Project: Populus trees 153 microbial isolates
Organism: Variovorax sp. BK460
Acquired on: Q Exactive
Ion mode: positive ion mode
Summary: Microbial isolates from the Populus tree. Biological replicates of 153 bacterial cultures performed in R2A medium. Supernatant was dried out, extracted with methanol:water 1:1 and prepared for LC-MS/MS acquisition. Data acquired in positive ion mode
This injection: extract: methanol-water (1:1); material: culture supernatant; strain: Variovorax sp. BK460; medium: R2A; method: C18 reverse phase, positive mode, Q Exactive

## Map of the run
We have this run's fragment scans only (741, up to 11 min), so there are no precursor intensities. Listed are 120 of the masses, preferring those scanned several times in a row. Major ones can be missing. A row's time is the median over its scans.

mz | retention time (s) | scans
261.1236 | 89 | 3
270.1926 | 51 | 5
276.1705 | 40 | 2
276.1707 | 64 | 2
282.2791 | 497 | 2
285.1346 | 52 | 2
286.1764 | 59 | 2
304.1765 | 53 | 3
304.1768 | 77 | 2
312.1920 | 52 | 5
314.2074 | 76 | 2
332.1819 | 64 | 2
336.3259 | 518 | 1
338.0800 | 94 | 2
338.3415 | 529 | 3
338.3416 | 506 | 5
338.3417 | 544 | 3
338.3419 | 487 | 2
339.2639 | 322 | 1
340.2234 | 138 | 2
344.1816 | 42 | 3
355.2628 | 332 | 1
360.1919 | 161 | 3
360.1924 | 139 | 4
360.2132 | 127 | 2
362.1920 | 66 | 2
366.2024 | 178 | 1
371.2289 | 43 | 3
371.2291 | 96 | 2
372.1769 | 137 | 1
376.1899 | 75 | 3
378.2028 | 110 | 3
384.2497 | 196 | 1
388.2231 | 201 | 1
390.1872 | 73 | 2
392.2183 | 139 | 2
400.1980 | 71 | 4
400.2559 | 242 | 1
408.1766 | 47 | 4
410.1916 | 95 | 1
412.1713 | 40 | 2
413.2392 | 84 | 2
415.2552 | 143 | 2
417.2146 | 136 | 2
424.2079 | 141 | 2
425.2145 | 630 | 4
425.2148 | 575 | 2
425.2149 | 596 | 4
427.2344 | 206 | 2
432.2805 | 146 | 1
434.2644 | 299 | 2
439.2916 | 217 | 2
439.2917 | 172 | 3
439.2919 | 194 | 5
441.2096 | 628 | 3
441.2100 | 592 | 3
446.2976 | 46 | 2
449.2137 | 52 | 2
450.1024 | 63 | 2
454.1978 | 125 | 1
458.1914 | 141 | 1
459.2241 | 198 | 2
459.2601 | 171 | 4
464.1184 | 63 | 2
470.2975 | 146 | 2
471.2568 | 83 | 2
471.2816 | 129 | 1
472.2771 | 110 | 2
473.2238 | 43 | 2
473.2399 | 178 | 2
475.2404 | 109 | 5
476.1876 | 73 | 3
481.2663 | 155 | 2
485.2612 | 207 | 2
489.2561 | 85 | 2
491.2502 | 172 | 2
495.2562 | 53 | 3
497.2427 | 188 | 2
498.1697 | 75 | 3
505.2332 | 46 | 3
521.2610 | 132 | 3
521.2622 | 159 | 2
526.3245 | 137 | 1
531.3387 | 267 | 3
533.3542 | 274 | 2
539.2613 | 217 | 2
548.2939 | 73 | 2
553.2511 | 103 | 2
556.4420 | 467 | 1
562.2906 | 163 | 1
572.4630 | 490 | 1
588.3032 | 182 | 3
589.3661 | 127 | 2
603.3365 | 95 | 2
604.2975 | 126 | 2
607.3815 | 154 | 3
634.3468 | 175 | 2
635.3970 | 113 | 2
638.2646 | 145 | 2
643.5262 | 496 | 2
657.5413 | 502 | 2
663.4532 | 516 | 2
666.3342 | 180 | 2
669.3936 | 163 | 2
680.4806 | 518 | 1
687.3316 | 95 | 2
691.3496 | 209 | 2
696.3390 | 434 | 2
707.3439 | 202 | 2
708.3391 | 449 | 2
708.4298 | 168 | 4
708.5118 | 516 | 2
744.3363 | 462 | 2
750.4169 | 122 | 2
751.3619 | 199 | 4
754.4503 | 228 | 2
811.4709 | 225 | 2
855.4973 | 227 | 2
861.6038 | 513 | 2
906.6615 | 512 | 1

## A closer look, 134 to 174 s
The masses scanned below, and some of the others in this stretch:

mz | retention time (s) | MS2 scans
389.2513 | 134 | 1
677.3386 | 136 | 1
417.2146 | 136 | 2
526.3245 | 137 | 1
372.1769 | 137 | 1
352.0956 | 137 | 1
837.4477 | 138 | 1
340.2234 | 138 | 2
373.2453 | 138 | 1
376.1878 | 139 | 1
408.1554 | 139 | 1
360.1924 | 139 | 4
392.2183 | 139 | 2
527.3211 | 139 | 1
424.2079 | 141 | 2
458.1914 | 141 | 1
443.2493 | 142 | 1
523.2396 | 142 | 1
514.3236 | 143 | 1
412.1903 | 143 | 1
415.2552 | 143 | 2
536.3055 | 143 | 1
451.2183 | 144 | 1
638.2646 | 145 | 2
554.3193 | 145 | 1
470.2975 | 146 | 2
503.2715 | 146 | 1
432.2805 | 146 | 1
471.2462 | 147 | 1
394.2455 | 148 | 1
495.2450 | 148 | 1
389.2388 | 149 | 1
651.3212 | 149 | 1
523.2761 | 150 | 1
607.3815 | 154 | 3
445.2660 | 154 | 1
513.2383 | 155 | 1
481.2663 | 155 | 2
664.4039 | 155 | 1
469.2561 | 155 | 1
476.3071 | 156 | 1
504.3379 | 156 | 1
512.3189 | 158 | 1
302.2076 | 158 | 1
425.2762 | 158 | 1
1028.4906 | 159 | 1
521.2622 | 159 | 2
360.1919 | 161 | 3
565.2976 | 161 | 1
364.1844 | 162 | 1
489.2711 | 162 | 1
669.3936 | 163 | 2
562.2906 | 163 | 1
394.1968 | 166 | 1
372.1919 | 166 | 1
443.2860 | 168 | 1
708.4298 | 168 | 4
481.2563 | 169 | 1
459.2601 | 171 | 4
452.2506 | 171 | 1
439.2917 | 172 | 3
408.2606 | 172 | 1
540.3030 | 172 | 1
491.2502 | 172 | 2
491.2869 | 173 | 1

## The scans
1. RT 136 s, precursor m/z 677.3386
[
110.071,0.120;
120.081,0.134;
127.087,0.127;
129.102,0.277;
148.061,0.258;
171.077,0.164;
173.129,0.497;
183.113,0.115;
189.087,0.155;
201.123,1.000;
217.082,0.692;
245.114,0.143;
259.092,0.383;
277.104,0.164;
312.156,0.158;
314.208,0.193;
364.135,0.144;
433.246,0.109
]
C28H49N6O13+; most likely C28H48N6O13 as [M+H]+. No structure assigned.
Peak assignments:
110.071 = C5H8N3+
127.087 = C6H11N2O+
148.061 = C5H10NO4+
171.077 = C7H11N2O3+
173.129 = C8H17N2O2+
183.113 = C9H15N2O2+
189.087 = C7H13N2O4+
201.123 = C9H17N2O3+
217.082 = C8H13N2O5+
259.092 = C10H15N2O6+
312.156 = C14H22N3O5+
314.208 = C15H28N3O4+
433.246 = C22H33N4O5+

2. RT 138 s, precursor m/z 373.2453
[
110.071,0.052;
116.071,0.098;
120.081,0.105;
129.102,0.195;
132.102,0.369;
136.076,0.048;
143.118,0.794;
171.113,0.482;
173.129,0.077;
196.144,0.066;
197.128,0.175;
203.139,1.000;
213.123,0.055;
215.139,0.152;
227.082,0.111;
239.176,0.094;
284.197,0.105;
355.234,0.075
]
C17H33N4O5+; most likely C17H32N4O5 as [M+H]+. No structure assigned.
Peak assignments:
110.071 = C5H8N3+
116.071 = C5H10NO2+
132.102 = C6H14NO2+
136.076 = C8H10NO+
143.118 = C7H15N2O+
171.113 = C8H15N2O2+
173.129 = C8H17N2O2+
196.144 = C10H18N3O+ (C7H15NO4 lost)
197.128 = C10H17N2O2+ (C7H16N2O3 lost)
203.139 = C9H19N2O3+ (C8H14N2O2 lost)
213.123 = C10H17N2O3+ (C7H16N2O2 lost)
215.139 = C10H19N2O3+ (C7H14N2O2 lost)
239.176 = C13H23N2O2+ (C4H10N2O3 lost)
284.197 = C14H26N3O3+ (C3H7NO2 lost)
355.234 = C17H31N4O4+ (H2O lost)

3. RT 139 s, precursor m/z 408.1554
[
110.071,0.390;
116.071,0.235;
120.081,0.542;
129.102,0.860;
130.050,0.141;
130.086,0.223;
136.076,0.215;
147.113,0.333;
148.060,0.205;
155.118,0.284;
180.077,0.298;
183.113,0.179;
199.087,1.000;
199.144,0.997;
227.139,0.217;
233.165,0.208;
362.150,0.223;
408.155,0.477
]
Tentative composition C22H22N3O5+.
Peak assignments:
110.071 = C5H8N3+
116.071 = C5H10NO2+
130.050 = C5H8NO3+
130.086 = C6H12NO2+
136.076 = C8H10NO+
148.060 = C5H10NO4+
155.118 = C8H15N2O+
180.077 = C8H10N3O2+
183.113 = C9H15N2O2+
199.087 = C12H11N2O+
362.150 = C21H20N3O3+ (CH2O2 lost)
408.155 = precursor

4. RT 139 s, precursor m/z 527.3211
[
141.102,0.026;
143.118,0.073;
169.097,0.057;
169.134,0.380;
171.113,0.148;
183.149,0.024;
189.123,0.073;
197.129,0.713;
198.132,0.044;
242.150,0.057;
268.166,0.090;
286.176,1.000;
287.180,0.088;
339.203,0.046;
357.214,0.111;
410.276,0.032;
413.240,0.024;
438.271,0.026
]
C24H43N6O7+; most likely C24H42N6O7 as [M+H]+. No structure assigned. Likely class: Polypeptides.
Peak assignments:
143.118 = C7H15N2O+
169.097 = C8H13N2O2+
169.134 = C9H17N2O+
171.113 = C8H15N2O2+
189.123 = C8H17N2O3+
197.129 = C10H17N2O2+
242.150 = C11H20N3O3+
268.166 = C13H22N3O3+
286.176 = C13H24N3O4+
339.203 = C16H27N4O4+ (C8H16N2O3 lost)
357.214 = C16H29N4O5+ (C8H14N2O2 lost)

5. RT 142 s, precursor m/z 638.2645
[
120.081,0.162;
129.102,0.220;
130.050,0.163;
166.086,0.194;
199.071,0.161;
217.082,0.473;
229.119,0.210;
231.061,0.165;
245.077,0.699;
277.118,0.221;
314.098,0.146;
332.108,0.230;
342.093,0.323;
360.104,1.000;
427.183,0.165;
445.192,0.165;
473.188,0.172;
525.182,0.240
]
C28H40N5O12+; most likely C28H39N5O12 as [M+H]+. No structure assigned. Likely class: Carboxylic acids and derivatives.
Peak assignments:
130.050 = C5H8NO3+
166.086 = C9H12NO2+
199.071 = C8H11N2O4+
217.082 = C8H13N2O5+
229.119 = C10H17N2O4+
231.061 = C8H11N2O6+
245.077 = C9H13N2O6+
277.118 = C14H17N2O4+
314.098 = C12H16N3O7+
332.108 = C12H18N3O8+
342.093 = C13H16N3O8+
360.104 = C13H18N3O9+
427.183 = C18H27N4O8+
445.192 = C18H29N4O9+ (C10H11NO3 lost)
473.188 = C19H29N4O10+ (C9H11NO2 lost)
525.182 = C22H29N4O11+ (C6H11NO lost)

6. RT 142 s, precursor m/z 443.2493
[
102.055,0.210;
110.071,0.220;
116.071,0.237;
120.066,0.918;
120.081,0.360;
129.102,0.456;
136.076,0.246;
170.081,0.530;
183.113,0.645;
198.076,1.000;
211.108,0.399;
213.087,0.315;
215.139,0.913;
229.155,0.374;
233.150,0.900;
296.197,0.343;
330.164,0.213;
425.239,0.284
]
C20H35N4O7+; most likely C20H34N4O7 as [M+H]+. No structure assigned.
Peak assignments:
102.055 = C4H8NO2+
110.071 = C5H8N3+
116.071 = C5H10NO2+
136.076 = C8H10NO+
170.081 = C8H12NO3+
183.113 = C9H15N2O2+
198.076 = C9H12NO4+
211.108 = C10H15N2O3+
213.087 = C9H13N2O4+
215.139 = C10H19N2O3+
229.155 = C11H21N2O3+
233.150 = C10H21N2O4+
296.197 = C15H26N3O3+ (C5H9NO4 lost)
425.239 = C20H33N4O6+ (H2O lost)

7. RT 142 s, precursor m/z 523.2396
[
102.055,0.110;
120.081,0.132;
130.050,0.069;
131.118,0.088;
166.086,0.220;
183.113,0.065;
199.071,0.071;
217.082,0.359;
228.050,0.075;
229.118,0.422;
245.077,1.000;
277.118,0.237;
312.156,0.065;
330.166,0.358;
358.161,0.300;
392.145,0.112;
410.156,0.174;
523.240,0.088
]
C24H35N4O9+; most likely C24H34N4O9 as [M+H]+. No structure assigned.
Peak assignments:
102.055 = C4H8NO2+
130.050 = C5H8NO3+
131.118 = C6H15N2O+
166.086 = C9H12NO2+
183.113 = C9H15N2O2+
199.071 = C8H11N2O4+
217.082 = C8H13N2O5+
228.050 = C9H10NO6+
229.118 = C10H17N2O4+
245.077 = C9H13N2O6+
277.118 = C14H17N2O4+
312.156 = C14H22N3O5+
330.166 = C14H24N3O6+ (C10H11NO3 lost)
358.161 = C15H24N3O7+ (C9H11NO2 lost)
392.145 = C18H22N3O7+ (C6H13NO2 lost)
410.156 = C18H24N3O8+ (C6H11NO lost)
523.240 = precursor

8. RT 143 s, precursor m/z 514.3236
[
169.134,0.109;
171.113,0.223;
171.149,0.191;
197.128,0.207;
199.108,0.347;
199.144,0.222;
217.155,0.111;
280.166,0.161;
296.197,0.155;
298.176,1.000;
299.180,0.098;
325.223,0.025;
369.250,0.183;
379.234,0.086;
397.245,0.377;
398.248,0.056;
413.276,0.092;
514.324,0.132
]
C24H44N5O7+; most likely C24H43N5O7 as [M+H]+. No structure assigned. Likely class: Polypeptides.
Structure candidates for C24H43N5O7 [M+H]+, most likely first:
CC(C)C(NC(=O)C(NC(=O)C(NC(=O)C1CCCN1C(=O)C(N)C(C)O)C(C)C)C(C)C)C(=O)O (in silico) (0.11)
other (0.89)
Peak assignments:
169.134 = C9H17N2O+
171.113 = C8H15N2O2+
171.149 = C9H19N2O+
197.128 = C10H17N2O2+
199.108 = C9H15N2O3+
199.144 = C10H19N2O2+
217.155 = C10H21N2O3+
280.166 = C14H22N3O3+
296.197 = C15H26N3O3+
298.176 = C14H24N3O4+
369.250 = C18H33N4O4+ (C6H11NO3 lost)
379.234 = C19H31N4O4+ (C5H13NO3 lost)
397.245 = C19H33N4O5+ (C5H11NO2 lost)
413.276 = C20H37N4O5+ (C4H7NO2 lost)
514.324 = precursor

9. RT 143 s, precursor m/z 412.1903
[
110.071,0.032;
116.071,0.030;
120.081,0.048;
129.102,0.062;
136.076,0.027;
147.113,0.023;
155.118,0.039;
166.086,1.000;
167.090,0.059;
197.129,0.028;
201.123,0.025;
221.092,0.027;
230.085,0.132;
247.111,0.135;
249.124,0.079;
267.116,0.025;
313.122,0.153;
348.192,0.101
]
C19H30N3O5S+; most likely C19H29N3O5S as [M+H]+. No structure assigned. Likely class: Polypeptides.
Structure candidates for C19H29N3O5S [M+H]+, most likely first:
CC(C)C(N)C(=O)NC(CCS(C)=O)C(=O)NC(Cc1ccccc1)C(=O)O (in silico) (0.10)
other (0.90)
Peak assignments:
166.086 = C9H12NO2+
230.085 = C10H16NO3S+ (C9H14N2O2 lost)
249.124 = C13H17N2O3+ (C6H13NO2S lost)
313.122 = C14H21N2O4S+ (C5H9NO lost)
348.192 = C18H26N3O4+ (CH4OS lost)

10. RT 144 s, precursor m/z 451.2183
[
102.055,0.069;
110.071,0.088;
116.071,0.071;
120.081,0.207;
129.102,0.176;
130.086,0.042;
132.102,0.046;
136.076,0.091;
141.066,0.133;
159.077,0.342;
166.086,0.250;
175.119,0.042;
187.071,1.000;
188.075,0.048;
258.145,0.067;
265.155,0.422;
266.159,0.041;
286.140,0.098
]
C21H31N4O7+; most likely C21H30N4O7 as [M+H]+. No structure assigned.
Peak assignments:
102.055 = C4H8NO2+
110.071 = C5H8N3+
116.071 = C5H10NO2+
130.086 = C6H12NO2+
132.102 = C6H14NO2+
136.076 = C8H10NO+
141.066 = C6H9N2O2+
159.077 = C6H11N2O3+
166.086 = C9H12NO2+
175.119 = C6H15N4O2+
187.071 = C7H11N2O4+
258.145 = C11H20N3O4+ (C10H11NO3 lost)
265.155 = C14H21N2O3+ (C7H10N2O4 lost)
286.140 = C12H20N3O5+ (C9H11NO2 lost)

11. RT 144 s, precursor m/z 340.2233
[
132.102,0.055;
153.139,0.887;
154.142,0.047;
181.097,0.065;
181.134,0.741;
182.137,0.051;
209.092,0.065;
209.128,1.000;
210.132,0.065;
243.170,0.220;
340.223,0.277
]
C17H30N3O4+; most likely C17H29N3O4 as [M+H]+. No structure assigned.
Peak assignments:
132.102 = C6H14NO2+
153.139 = C9H17N2+ (C8H13NO4 lost)
181.097 = C9H13N2O2+ (C8H17NO2 lost)
181.134 = C10H17N2O+ (C7H13NO3 lost)
209.092 = C10H13N2O3+ (C7H17NO lost)
209.128 = C11H17N2O2+ (C6H13NO2 lost)
243.170 = C12H23N2O3+ (C5H7NO lost)
340.223 = precursor

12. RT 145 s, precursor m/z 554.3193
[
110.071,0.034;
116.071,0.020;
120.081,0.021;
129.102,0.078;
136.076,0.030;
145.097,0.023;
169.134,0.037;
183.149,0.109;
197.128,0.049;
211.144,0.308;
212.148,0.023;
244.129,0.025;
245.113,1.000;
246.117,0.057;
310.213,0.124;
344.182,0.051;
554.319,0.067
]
C26H44N5O8+; most likely C26H43N5O8 as [M+H]+. No structure assigned.
Structure candidates for C26H43N5O8 [M+H]+, most likely first:
CC(C)CC(N)C(=O)N1CCCC1C(=O)NC(C(=O)N1CCCC1C(=O)NC(CCC(=O)O)C(=O)O)C(C)C (in silico) (0.09)
CCC(C)C(N)C(=O)N1CCCC1C(=O)NC(C(=O)N1CCCC1C(=O)NC(CCC(=O)O)C(=O)O)C(C)C (in silico) (0.03)
other (0.88)
Peak assignments:
183.149 = C10H19N2O+
197.128 = C10H17N2O2+
211.144 = C11H19N2O2+
245.113 = C10H17N2O5+
310.213 = C16H28N3O3+
344.182 = C15H26N3O6+
554.319 = precursor

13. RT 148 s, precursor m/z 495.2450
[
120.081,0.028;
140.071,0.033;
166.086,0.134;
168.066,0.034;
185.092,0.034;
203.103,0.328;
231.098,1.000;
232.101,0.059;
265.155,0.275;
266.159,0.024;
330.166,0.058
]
C23H35N4O8+; most likely C23H34N4O8 as [M+H]+. No structure assigned.
Structure candidates for C23H34N4O8 [M+H]+, most likely first:
CC(C)C(NC(=O)C(CCC(=O)O)NC(=O)C(N)C(C)O)C(=O)NC(Cc1ccccc1)C(=O)O (in silico) (0.17)
other (0.83)
Peak assignments:
166.086 = C9H12NO2+
203.103 = C8H15N2O4+
231.098 = C9H15N2O5+
265.155 = C14H21N2O3+
330.166 = C14H24N3O6+ (C9H11NO2 lost)

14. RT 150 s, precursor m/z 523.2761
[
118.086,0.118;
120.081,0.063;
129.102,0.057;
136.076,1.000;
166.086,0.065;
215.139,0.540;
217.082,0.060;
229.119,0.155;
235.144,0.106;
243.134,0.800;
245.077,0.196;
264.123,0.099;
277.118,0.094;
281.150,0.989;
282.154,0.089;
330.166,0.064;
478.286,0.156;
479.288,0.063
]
C25H39N4O8+; most likely C25H38N4O8 as [M+H]+. No structure assigned.
Peak assignments:
118.086 = C5H12NO2+
136.076 = C8H10NO+
166.086 = C9H12NO2+
215.139 = C10H19N2O3+
217.082 = C8H13N2O5+
229.119 = C10H17N2O4+
235.144 = C13H19N2O2+
243.134 = C11H19N2O4+
245.077 = C9H13N2O6+
264.123 = C14H18NO4+
277.118 = C14H17N2O4+
281.150 = C14H21N2O4+
330.166 = C14H24N3O6+ (C11H15NO2 lost)

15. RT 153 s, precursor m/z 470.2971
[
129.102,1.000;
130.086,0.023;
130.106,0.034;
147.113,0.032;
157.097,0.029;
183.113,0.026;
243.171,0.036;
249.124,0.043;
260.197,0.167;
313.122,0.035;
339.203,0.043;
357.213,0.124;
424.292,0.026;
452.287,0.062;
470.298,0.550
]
Ion formula C22H40N5O6+; adduct and structure open.
Peak assignments:
249.124 = C13H17N2O3+
260.197 = C12H26N3O3+
339.203 = C16H27N4O4+ (C6H13NO2 lost)
357.213 = C16H29N4O5+ (C6H11NO lost)
452.287 = C22H38N5O5+ (H2O lost)
470.298 = precursor

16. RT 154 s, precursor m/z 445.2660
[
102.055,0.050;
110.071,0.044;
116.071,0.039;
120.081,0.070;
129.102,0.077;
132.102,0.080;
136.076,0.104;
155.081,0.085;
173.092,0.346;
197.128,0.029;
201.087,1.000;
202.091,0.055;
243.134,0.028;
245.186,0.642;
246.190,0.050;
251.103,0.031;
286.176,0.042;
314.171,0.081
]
C20H37N4O7+; most likely C20H36N4O7 as [M+H]+. No structure assigned. Likely class: Polypeptides.
Peak assignments:
102.055 = C4H8NO2+
110.071 = C5H8N3+
132.102 = C6H14NO2+
136.076 = C8H10NO+
155.081 = C7H11N2O2+
173.092 = C7H13N2O3+
201.087 = C8H13N2O4+
245.186 = C12H25N2O3+
286.176 = C13H24N3O4+ (C7H13NO3 lost)
314.171 = C14H24N3O5+ (C6H13NO2 lost)

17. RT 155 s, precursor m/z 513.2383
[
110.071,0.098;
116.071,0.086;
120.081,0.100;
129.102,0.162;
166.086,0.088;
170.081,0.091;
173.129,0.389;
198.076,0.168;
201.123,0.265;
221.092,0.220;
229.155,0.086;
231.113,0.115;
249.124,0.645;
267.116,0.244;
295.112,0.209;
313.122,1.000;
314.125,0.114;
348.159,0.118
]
C23H37N4O7S+; most likely C23H36N4O7S as [M+H]+. No structure assigned. Likely class: Carboxylic acids and derivatives.
Peak assignments:
110.071 = C5H8N3+
116.071 = C5H10NO2+
166.086 = C9H12NO2+
170.081 = C8H12NO3+
173.129 = C8H17N2O2+
198.076 = C9H12NO4+
201.123 = C9H17N2O3+
221.092 = C11H13N2O3+
229.155 = C11H21N2O3+
231.113 = C13H15N2O2+
249.124 = C13H17N2O3+
295.112 = C14H19N2O3S+
313.122 = C14H21N2O4S+

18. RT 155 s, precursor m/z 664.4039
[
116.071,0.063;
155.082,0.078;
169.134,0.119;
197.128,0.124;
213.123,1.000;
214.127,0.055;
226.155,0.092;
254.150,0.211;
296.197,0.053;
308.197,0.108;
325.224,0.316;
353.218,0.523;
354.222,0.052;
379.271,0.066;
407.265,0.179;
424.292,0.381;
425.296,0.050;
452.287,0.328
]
C32H54N7O8+; most likely C32H53N7O8 as [M+H]+. No structure assigned. Likely class: Polypeptides.
Peak assignments:
116.071 = C5H10NO2+
155.082 = C7H11N2O2+
169.134 = C9H17N2O+
197.128 = C10H17N2O2+
213.123 = C10H17N2O3+
226.155 = C11H20N3O2+
254.150 = C12H20N3O3+
296.197 = C15H26N3O3+
308.197 = C16H26N3O3+
325.224 = C16H29N4O3+
452.287 = C22H38N5O5+

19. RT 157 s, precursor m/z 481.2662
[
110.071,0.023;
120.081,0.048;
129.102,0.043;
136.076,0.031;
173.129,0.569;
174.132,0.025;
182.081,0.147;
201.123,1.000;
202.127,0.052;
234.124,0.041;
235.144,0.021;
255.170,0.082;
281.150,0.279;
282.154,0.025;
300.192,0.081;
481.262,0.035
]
C23H37N4O7+; most likely C23H36N4O7 as [M+H]+. No structure assigned. Likely class: Polypeptides.
Structure candidates for C23H36N4O7 [M+H]+, most likely first:
CCC(C)C(NC(=O)C(N)CO)C(=O)NC(C(=O)NC(Cc1ccc(O)cc1)C(=O)O)C(C)C (in silico) (0.06)
CC(C)CC(NC(=O)C(N)CO)C(=O)NC(C(=O)NC(Cc1ccc(O)cc1)C(=O)O)C(C)C (in silico) (0.04)
other (0.90)
Peak assignments:
173.129 = C8H17N2O2+
182.081 = C9H12NO3+
201.123 = C9H17N2O3+
234.124 = C12H16N3O2+
255.170 = C13H23N2O3+
281.150 = C14H21N2O4+
300.192 = C14H26N3O4+ (C9H11NO3 lost)
481.262 = precursor

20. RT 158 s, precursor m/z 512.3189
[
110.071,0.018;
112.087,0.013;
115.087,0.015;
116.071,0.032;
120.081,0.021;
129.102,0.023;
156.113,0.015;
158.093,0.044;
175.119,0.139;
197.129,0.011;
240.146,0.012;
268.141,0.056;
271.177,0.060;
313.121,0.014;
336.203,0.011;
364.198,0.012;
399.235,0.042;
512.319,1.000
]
C23H42N7O6+; most likely C23H41N7O6 as [M+H]+. No structure assigned. Likely class: Polypeptides.
Peak assignments:
110.071 = C5H8N3+
112.087 = C5H10N3+
115.087 = C5H11N2O+
116.071 = C5H10NO2+
156.113 = C7H14N3O+
158.093 = C6H12N3O2+
175.119 = C6H15N4O2+
197.129 = C10H17N2O2+
240.146 = C10H18N5O2+
268.141 = C11H18N5O3+
271.177 = C12H23N4O3+
336.203 = C16H26N5O3+ (C7H16N2O3 lost)
364.198 = C17H26N5O4+ (C6H16N2O2 lost)
399.235 = C17H31N6O5+ (C6H11NO lost)
512.319 = precursor

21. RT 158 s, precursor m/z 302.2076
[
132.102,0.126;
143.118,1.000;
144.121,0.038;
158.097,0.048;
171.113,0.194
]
C14H28N3O4+; most likely C14H27N3O4 as [M+H]+. No structure assigned. Likely class: Polypeptides.
Structure candidates for C14H27N3O4 [M+H]+, most likely first:
Val-Ala-Ile, CCC(C)C(NC(=O)C(C)NC(=O)C(N)C(C)C)C(=O)O (0.12)
Val-Ala-Leu, CC(C)CC(NC(=O)C(C)NC(=O)C(N)C(C)C)C(=O)O (0.09)
other (0.79)
Peak assignments:
132.102 = C6H14NO2+ (C8H14N2O2 lost)
143.118 = C7H15N2O+ (C7H13NO3 lost)
158.097 = C11H12N+
171.113 = C8H15N2O2+ (C6H13NO2 lost)

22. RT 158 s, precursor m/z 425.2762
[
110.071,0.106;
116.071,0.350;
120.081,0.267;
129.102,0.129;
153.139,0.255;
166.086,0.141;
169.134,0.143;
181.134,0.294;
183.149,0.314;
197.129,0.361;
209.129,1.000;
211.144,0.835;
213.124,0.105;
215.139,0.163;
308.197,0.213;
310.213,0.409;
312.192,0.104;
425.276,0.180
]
C21H37N4O5+; most likely C21H36N4O5 as [M+H]+. No structure assigned.
Peak assignments:
110.071 = C5H8N3+
116.071 = C5H10NO2+
153.139 = C9H17N2+
166.086 = C9H12NO2+
169.134 = C9H17N2O+
181.134 = C10H17N2O+
183.149 = C10H19N2O+
197.129 = C10H17N2O2+
209.129 = C11H17N2O2+
211.144 = C11H19N2O2+
213.124 = C10H17N2O3+
215.139 = C10H19N2O3+
308.197 = C16H26N3O3+ (C5H11NO2 lost)
310.213 = C16H28N3O3+ (C5H9NO2 lost)
312.192 = C15H26N3O4+ (C6H11NO lost)
425.276 = precursor

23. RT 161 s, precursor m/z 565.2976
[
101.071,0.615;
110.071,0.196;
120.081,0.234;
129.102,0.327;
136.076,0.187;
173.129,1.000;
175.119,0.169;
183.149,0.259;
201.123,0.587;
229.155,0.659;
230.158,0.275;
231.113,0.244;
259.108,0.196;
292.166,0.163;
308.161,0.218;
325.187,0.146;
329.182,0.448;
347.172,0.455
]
C26H41N6O8+; most likely C26H40N6O8 as [M+H]+. No structure assigned. Likely class: Polypeptides.
Peak assignments:
101.071 = C4H9N2O+
110.071 = C5H8N3+
136.076 = C8H10NO+
173.129 = C8H17N2O2+
175.119 = C6H15N4O2+
183.149 = C10H19N2O+
201.123 = C9H17N2O3+
229.155 = C11H21N2O3+
231.113 = C13H15N2O2+
259.108 = C14H15N2O3+
292.166 = C15H22N3O3+
308.161 = C15H22N3O4+
329.182 = C14H25N4O5+
347.172 = C17H23N4O4+

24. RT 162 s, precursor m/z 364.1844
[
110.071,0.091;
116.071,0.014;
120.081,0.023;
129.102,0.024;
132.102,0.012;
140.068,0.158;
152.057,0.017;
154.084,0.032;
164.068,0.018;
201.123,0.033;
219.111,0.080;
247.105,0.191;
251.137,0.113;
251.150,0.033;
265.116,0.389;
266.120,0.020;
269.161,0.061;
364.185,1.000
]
C16H27N3NaO5+; most likely C16H27N3O5 as [M+Na]+. No structure assigned.
Peak assignments:
110.071 = C5H8N3+
140.068 = C5H11NNaO2+
154.084 = C6H13NNaO2+
164.068 = C7H11NNaO2+
201.123 = C9H17N2O3+ (C7H10NNaO2 lost)
219.111 = C10H16N2NaO2+ (C6H11NO3 lost)
247.105 = C11H16N2NaO3+ (C5H11NO2 lost)
251.137 = C11H20N2NaO3+ (C5H7NO2 lost)
265.116 = C11H18N2NaO4+ (C5H9NO lost)
364.185 = precursor

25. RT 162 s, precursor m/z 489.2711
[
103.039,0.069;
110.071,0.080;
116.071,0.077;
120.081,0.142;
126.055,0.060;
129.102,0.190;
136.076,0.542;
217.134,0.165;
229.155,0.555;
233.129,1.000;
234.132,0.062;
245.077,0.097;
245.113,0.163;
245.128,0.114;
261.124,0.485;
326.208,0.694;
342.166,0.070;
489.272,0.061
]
C25H37N4O6+; most likely C25H36N4O6 as [M+H]+. No structure assigned. Likely class: Polypeptides.
Structure candidates for C25H36N4O6 [M+H]+, most likely first:
CCC(C)C(NC(=O)C1CCCN1C(=O)C1CCCN1C(=O)C(N)Cc1ccc(O)cc1)C(=O)O (in silico) (0.06)
CC(C)CC(NC(=O)C1CCCN1C(=O)C1CCCN1C(=O)C(N)Cc1ccc(O)cc1)C(=O)O (in silico) (0.04)
other (0.90)
Peak assignments:
103.039 = C4H7O3+
110.071 = C5H8N3+
116.071 = C5H10NO2+
126.055 = C6H8NO2+
136.076 = C8H10NO+
217.134 = C13H17N2O+
229.155 = C11H21N2O3+
233.129 = C13H17N2O2+
245.077 = C9H13N2O6+
245.113 = C10H17N2O5+
245.128 = C14H17N2O2+
261.124 = C14H17N2O3+
326.208 = C16H28N3O4+ (C9H9NO2 lost)
342.166 = C15H24N3O6+ (C10H13N lost)
489.272 = precursor

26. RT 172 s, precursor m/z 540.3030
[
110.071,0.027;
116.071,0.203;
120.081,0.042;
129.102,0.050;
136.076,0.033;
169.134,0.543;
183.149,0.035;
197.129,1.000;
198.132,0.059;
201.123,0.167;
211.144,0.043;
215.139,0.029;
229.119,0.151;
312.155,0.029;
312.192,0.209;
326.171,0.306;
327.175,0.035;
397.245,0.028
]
C25H42N5O8+; most likely C25H41N5O8 as [M+H]+. No structure assigned. Likely class: Polypeptides.
Peak assignments:
116.071 = C5H10NO2+
169.134 = C9H17N2O+
197.129 = C10H17N2O2+
201.123 = C9H17N2O3+
211.144 = C11H19N2O2+
229.119 = C10H17N2O4+
312.192 = C15H26N3O4+
326.171 = C15H24N3O5+

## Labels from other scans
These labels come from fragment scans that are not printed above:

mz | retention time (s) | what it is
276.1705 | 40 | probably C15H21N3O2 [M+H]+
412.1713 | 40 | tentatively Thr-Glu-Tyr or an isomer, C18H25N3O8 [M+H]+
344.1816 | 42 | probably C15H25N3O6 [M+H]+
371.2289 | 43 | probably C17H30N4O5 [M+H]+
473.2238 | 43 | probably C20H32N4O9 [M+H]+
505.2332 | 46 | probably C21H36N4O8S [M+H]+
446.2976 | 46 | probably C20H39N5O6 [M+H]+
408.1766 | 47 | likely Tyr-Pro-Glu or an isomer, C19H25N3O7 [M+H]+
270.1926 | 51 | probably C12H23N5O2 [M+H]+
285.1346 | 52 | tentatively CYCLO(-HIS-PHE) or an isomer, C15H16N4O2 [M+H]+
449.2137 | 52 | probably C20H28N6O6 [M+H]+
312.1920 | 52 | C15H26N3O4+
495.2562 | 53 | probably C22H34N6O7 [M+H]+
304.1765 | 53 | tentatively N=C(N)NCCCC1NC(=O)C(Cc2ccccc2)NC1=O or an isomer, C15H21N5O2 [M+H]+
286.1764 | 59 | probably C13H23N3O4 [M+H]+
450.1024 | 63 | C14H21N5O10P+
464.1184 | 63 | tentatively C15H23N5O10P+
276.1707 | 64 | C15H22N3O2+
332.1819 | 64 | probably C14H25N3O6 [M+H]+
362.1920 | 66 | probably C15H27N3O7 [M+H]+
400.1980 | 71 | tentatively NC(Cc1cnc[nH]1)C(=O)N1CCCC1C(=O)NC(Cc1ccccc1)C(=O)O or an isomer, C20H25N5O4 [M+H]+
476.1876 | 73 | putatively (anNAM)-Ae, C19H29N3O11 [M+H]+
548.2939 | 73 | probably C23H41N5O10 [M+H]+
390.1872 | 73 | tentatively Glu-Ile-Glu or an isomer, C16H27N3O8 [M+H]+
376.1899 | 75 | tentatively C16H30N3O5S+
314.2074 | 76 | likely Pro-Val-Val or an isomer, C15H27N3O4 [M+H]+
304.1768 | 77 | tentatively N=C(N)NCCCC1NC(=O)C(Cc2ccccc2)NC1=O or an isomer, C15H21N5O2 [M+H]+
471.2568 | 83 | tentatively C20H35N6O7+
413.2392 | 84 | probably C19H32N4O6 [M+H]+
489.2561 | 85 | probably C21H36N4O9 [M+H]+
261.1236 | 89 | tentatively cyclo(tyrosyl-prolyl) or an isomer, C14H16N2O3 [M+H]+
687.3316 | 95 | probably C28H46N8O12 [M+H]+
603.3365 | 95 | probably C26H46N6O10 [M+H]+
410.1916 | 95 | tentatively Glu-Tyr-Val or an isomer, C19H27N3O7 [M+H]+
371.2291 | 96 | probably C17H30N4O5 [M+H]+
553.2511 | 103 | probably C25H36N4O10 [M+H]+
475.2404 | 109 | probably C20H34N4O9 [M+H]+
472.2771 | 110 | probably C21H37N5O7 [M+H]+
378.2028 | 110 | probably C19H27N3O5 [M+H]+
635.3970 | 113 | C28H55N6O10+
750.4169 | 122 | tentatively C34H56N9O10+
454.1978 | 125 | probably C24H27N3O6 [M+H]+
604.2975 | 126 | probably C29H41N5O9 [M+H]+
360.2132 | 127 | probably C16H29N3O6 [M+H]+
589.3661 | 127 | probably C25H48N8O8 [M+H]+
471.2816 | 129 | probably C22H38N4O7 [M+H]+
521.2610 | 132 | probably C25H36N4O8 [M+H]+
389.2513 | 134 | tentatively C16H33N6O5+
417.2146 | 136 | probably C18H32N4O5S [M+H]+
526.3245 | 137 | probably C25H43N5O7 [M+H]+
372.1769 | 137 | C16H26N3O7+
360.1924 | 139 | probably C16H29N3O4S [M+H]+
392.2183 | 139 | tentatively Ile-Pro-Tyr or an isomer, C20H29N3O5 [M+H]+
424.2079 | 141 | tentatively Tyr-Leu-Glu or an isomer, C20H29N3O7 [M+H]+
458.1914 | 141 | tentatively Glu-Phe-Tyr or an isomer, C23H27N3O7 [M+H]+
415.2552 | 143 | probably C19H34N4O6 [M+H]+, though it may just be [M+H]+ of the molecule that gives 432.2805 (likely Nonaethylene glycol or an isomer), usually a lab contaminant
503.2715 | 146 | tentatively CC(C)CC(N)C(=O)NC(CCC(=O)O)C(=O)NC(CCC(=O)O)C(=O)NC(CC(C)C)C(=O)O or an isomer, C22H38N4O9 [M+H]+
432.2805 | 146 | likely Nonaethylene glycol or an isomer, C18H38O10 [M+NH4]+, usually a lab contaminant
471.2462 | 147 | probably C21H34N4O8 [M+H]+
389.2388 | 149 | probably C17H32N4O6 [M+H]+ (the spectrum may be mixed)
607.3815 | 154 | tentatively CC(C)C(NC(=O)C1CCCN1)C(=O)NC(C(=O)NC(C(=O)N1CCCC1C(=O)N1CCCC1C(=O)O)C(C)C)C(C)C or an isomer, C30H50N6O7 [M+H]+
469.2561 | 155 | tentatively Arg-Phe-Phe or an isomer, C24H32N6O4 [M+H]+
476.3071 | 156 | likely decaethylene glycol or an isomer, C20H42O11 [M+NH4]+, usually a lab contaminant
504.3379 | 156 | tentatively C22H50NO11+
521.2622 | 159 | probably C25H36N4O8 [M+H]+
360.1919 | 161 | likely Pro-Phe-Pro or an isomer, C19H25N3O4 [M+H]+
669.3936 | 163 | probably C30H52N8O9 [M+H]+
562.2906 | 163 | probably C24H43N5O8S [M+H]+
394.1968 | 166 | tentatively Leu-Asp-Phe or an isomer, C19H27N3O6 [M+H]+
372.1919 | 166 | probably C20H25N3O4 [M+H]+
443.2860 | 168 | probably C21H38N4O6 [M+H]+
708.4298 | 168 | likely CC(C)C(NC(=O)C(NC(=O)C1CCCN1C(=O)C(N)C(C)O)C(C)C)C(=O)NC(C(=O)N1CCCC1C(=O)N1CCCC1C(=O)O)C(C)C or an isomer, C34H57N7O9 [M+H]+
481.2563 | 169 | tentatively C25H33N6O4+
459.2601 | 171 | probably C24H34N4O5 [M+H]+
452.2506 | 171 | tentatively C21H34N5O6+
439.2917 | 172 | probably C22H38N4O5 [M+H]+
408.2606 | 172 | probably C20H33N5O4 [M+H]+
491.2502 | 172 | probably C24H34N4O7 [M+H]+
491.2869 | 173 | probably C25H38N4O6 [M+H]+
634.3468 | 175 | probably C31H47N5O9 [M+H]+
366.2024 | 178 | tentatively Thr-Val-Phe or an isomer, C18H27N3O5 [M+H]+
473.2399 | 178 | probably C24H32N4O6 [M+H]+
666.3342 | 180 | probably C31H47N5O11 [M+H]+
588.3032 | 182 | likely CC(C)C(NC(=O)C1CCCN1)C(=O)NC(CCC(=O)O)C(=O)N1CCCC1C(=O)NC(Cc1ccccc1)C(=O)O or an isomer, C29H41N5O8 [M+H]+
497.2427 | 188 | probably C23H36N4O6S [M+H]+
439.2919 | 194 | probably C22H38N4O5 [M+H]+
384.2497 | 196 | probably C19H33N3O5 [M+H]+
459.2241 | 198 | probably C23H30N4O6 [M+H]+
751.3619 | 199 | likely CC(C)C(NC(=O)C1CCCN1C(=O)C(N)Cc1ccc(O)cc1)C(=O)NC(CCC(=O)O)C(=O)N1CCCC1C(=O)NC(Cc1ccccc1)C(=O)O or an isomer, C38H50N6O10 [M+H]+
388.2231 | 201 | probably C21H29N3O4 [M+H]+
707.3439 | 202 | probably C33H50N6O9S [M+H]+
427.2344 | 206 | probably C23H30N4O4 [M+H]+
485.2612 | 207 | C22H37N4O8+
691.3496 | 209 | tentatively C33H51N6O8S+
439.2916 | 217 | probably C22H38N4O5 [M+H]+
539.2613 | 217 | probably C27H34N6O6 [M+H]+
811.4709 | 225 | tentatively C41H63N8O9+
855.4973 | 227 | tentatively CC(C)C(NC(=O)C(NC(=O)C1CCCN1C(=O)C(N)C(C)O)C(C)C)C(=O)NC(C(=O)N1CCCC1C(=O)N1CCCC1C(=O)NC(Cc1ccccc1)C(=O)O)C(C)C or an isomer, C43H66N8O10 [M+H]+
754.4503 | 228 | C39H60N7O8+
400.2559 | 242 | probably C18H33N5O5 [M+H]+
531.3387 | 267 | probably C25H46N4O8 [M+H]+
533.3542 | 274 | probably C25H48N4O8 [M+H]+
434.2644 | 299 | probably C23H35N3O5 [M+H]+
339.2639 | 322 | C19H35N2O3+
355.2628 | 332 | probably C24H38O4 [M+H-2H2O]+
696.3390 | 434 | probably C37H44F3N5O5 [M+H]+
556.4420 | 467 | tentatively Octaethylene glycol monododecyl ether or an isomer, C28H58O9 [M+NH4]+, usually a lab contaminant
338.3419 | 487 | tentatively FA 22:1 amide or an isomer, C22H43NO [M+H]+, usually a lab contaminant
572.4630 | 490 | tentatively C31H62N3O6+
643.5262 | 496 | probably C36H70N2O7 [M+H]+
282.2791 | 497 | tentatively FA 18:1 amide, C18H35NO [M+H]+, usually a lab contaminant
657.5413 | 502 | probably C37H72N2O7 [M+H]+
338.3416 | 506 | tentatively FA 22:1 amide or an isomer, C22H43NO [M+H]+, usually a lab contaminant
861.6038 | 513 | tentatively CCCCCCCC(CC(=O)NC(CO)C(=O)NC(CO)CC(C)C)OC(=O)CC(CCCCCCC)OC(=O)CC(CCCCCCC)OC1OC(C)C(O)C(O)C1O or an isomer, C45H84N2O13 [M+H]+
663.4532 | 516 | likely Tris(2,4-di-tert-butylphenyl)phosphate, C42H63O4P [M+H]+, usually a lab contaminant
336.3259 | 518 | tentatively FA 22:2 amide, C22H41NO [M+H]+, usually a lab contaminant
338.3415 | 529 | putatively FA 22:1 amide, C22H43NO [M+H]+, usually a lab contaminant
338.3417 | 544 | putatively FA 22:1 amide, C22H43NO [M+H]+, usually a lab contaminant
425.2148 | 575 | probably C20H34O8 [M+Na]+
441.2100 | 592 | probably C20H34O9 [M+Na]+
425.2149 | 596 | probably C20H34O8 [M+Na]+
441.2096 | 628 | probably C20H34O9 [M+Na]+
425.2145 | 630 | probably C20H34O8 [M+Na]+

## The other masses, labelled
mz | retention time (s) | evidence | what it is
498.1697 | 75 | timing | probably [M+Na]+ of the molecule that gives 476.1876 (putatively (anNAM)-Ae)
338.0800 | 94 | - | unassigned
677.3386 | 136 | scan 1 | probably C28H48N6O13 [M+H]+
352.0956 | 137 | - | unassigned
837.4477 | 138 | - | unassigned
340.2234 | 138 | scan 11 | probably C17H29N3O4 [M+H]+
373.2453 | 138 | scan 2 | probably C17H32N4O5 [M+H]+
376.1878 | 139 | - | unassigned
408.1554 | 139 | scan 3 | tentatively C22H22N3O5+
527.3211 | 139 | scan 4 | probably C24H42N6O7 [M+H]+
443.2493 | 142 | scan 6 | probably C20H34N4O7 [M+H]+
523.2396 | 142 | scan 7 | probably C24H34N4O9 [M+H]+
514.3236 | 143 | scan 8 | probably C24H43N5O7 [M+H]+
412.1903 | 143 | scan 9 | probably C19H29N3O5S [M+H]+
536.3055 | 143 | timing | probably [M+Na]+ of the molecule that gives 514.3236 (C24H43N5O7)
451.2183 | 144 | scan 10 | probably C21H30N4O7 [M+H]+
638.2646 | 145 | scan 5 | probably C28H39N5O12 [M+H]+
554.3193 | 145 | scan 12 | probably C26H43N5O8 [M+H]+
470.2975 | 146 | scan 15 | C22H40N5O6+
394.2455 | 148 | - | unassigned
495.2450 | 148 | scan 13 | probably C23H34N4O8 [M+H]+
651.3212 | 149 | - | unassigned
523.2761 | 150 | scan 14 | probably C25H38N4O8 [M+H]+
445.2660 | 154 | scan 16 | probably C20H36N4O7 [M+H]+
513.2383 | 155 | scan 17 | probably C23H36N4O7S [M+H]+
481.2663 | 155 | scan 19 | probably C23H36N4O7 [M+H]+
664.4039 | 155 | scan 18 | probably C32H53N7O8 [M+H]+
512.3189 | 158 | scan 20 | probably C23H41N7O6 [M+H]+
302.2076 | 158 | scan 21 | probably C14H27N3O4 [M+H]+
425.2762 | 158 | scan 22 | probably C21H36N4O5 [M+H]+
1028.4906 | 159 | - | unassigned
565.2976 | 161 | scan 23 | probably C26H40N6O8 [M+H]+
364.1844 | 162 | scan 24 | probably C16H27N3O5 [M+Na]+
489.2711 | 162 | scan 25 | probably C25H36N4O6 [M+H]+
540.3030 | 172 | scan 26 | probably C25H41N5O8 [M+H]+
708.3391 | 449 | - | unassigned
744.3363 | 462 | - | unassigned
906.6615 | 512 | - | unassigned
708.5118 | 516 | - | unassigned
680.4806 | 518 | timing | probably [M+NH4]+ of the molecule that gives 663.4532 (likely Tris(2,4-di-tert-butylphenyl)phosphate), usually a lab contaminant

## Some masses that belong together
- At 73 s, 2 masses probably come from one molecule, putatively (anNAM)-Ae (C19H29N3O11): 476.1876 [M+H]+ and 498.1697 [M+Na]+.
- At 143 s, 2 masses probably come from one molecule, C24H43N5O7: 514.3236 [M+H]+ and 536.3055 [M+Na]+.
- At 516 s, 2 masses probably come from one molecule, likely Tris(2,4-di-tert-butylphenyl)phosphate (C42H63O4P), usually a lab contaminant: 663.4532 [M+H]+ and 680.4806 [M+NH4]+.